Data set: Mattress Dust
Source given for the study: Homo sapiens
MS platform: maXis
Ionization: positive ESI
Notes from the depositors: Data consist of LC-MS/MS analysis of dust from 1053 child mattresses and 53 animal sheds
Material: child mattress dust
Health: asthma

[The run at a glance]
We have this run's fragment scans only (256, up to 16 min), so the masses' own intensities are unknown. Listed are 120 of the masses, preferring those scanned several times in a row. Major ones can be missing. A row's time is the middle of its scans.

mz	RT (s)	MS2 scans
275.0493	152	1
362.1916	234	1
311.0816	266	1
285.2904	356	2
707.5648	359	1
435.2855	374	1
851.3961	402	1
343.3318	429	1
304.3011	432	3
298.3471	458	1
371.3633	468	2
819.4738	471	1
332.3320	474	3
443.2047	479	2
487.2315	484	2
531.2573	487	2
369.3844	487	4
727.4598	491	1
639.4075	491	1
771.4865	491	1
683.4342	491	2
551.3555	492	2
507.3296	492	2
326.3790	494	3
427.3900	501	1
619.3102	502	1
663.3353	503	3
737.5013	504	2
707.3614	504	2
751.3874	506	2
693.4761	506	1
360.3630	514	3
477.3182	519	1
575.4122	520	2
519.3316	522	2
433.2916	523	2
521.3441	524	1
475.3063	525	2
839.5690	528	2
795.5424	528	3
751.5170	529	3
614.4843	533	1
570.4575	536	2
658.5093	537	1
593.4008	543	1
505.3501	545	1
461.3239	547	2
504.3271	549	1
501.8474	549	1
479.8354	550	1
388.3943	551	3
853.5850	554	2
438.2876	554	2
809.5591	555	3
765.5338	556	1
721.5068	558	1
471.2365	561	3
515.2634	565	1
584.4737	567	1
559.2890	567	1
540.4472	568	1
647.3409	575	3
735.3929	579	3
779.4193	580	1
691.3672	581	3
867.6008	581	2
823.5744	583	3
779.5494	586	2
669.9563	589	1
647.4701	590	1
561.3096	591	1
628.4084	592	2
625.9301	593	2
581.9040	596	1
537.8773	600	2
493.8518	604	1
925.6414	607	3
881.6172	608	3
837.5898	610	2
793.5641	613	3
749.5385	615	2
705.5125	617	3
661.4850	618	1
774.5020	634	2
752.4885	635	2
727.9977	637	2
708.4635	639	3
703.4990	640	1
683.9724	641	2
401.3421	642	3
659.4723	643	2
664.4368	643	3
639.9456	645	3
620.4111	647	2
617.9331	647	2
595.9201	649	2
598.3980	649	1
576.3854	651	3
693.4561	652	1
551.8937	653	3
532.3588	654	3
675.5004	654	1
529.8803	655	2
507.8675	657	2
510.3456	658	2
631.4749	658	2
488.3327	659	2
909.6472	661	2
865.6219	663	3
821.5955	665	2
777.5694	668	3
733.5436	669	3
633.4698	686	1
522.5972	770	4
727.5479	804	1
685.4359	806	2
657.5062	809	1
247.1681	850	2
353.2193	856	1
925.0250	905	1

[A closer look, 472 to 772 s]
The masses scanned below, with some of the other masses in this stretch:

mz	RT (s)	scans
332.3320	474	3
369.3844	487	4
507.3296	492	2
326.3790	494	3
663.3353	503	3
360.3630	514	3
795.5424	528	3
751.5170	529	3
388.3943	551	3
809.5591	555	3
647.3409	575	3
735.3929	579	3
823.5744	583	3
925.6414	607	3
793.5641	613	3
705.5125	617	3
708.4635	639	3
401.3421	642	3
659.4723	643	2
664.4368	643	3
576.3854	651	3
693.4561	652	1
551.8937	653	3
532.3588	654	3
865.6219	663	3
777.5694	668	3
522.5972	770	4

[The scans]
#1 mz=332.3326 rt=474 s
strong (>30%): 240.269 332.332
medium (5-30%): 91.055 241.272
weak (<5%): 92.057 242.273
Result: Benzyl-dimethyl-tetradecylammonium, CCCCCCCCCCCCCC[N+](C)(C)Cc1ccccc1 or a close isomer (C23H42N, [M]+). Likely class: Benzene and substituted derivatives.
Peaks: 91.055 C7H7+; 240.269 C16H34N+ loss of C7H8; 332.332 C23H42N+ (precursor)

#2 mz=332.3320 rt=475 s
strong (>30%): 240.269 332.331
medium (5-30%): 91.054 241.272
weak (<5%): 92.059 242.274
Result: Benzyl-dimethyl-tetradecylammonium, CCCCCCCCCCCCCC[N+](C)(C)Cc1ccccc1 or a close isomer (C23H42N, [M]+).
Peaks: 91.054 C7H7+; 240.269 C16H34N+ loss of C7H8; 332.331 C23H42N+ (precursor)

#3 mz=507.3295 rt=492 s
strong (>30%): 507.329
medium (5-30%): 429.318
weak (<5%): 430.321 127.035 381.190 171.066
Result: Formula C28H41F3N4O ([M+H]+), rings plus double bonds: 9. No structure assigned.
Peaks: 381.190 C19H24F3N4O+; 507.329 C28H42F3N4O+ (precursor)

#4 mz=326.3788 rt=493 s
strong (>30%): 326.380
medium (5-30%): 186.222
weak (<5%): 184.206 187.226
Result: Didecyl-dimethylammonium, CCCCCCCCCC[N+](C)(C)CCCCCCCCCC or a close isomer (C22H48N, [M]+).
Peaks: 184.206 C12H26N+; 186.222 C12H28N+; 326.380 C22H48N+ (precursor)

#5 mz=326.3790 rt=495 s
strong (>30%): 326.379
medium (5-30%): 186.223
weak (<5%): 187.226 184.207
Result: Didecyl-dimethylammonium, CCCCCCCCCC[N+](C)(C)CCCCCCCCCC or a close isomer (C22H48N, [M]+). Likely class: Organonitrogen compounds.
Peaks: 184.207 C12H26N+; 186.223 C12H28N+; 326.379 C22H48N+ (precursor)

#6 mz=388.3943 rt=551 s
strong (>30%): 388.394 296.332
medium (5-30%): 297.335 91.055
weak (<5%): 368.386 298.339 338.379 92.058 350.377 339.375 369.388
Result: N-Benzyldimethylstearyl ammonium, CCCCCCCCCCCCCCCCCC[N+](C)(C)Cc1ccccc1 or a close isomer (C27H50N, [M]+).
Peaks: 91.055 C7H7+; 296.332 C20H42N+ loss of C7H8; 388.394 C27H50N+ (precursor)

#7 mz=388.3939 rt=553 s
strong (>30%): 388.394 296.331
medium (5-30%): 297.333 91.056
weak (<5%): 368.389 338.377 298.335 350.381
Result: N-Benzyldimethylstearyl ammonium, CCCCCCCCCCCCCCCCCC[N+](C)(C)Cc1ccccc1 or a close isomer (C27H50N, [M]+).
Peaks: 91.056 C7H7+; 296.331 C20H42N+ loss of C7H8; 388.394 C27H50N+ (precursor)

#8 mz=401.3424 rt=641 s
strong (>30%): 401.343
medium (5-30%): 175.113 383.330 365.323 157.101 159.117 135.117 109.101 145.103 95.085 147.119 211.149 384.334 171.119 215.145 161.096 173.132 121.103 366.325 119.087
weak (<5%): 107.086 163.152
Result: [M+H]+ of C27H44O2. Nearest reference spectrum 7-Oxocholesterol, CC(C)CCCC(C)C1CCC2C3C(=O)C=C4CC(O)CCC4(C)C3CCC12C; the fit is partial, so an isomer is as likely.
Peaks: 95.085 C7H11+; 107.086 C8H11+; 109.101 C8H13+; 119.087 C9H11+; 135.117 C10H15+; 145.103 C11H13+; 157.101 C12H13+; 159.117 C12H15+; 161.096 C11H13O+; 173.132 C13H17+; 175.113 C12H15O+; 211.149 C16H19+; 215.145 C15H19O+; 365.323 C27H41+ loss of 2 H2O; 383.330 C27H43O+ loss of H2O; 401.343 C27H45O2+ (precursor)

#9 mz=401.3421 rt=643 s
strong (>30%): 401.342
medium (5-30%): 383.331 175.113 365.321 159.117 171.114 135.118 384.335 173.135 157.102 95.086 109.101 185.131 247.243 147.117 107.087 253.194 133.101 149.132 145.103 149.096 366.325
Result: Tentative: 7-Oxocholesterol (C27H44O2, [M+H]+), CC(C)CCCC(C)C1CCC2C3C(=O)C=C4CC(O)CCC4(C)C3CCC12C, or a close isomer.
Peaks: 95.086 C7H11+; 107.087 C8H11+; 109.101 C8H13+; 133.101 C10H13+; 135.118 C10H15+; 147.117 C11H15+; 149.096 C10H13O+; 149.132 C11H17+; 157.102 C12H13+; 159.117 C12H15+; 175.113 C12H15O+; 185.131 C14H17+; 247.243 C18H31+; 365.321 C27H41+ loss of 2 H2O; 383.331 C27H43O+ loss of H2O; 401.342 C27H45O2+ (precursor)

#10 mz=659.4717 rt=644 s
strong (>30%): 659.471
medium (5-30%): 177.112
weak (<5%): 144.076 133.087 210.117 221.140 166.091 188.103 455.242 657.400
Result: Tentatively CCCCCCCCCCCCCCCC(=O)OCCOCCOCCOCCOCCOCCOCCOCCOCC or a related isomer (C34H68O10, [M+Na]+).

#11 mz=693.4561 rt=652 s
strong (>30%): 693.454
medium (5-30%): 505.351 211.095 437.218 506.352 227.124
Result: Ion formula probably C37H66NaO10+.
Peaks: 227.124 C10H20NaO4+; 437.218 C21H34NaO8+; 693.454 C37H66NaO10+ (precursor)

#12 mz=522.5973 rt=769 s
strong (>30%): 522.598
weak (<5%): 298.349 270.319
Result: The ion is C36H76N+.
Peaks: 298.349 C20H44N+; 522.598 C36H76N+ (precursor)

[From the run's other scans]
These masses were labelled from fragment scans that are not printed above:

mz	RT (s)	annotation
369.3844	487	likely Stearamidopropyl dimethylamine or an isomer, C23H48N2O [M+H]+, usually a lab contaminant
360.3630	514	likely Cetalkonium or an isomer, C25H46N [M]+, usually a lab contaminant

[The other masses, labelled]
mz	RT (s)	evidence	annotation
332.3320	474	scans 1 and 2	Benzyl-dimethyl-tetradecylammonium or an isomer, C23H42N [M]+, usually a lab contaminant
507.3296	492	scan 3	probably C28H41F3N4O [M+H]+
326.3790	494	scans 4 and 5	Didecyl-dimethylammonium or an isomer, C22H48N [M]+, usually a lab contaminant
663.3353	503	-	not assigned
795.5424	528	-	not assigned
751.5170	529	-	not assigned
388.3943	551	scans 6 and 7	N-Benzyldimethylstearyl ammonium or an isomer, C27H50N [M]+, usually a lab contaminant
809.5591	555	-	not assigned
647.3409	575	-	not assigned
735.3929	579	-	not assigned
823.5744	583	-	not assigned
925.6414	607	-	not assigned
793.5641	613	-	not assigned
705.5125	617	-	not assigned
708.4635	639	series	likely an ethoxylated polymer, one of a series 44.026 Da apart in neutral mass
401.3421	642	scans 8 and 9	tentatively 7-Oxocholesterol or an isomer, C27H44O2 [M+H]+
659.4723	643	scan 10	tentatively CCCCCCCCCCCCCCCC(=O)OCCOCCOCCOCCOCCOCCOCCOCCOCC or an isomer, C34H68O10 [M+Na]+, usually a lab contaminant
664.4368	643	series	likely an ethoxylated polymer, one of a series 44.026 Da apart in neutral mass
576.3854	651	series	likely an ethoxylated polymer, one of a series 44.026 Da apart in neutral mass
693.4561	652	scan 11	tentatively C37H66NaO10+
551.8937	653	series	likely an ethoxylated polymer, one of a series 44.026 Da apart in neutral mass
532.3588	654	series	likely an ethoxylated polymer, one of a series 44.026 Da apart in neutral mass
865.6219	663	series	likely an ethoxylated polymer, one of a series 44.026 Da apart in neutral mass
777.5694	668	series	likely an ethoxylated polymer, one of a series 44.026 Da apart in neutral mass
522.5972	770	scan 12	C36H76N+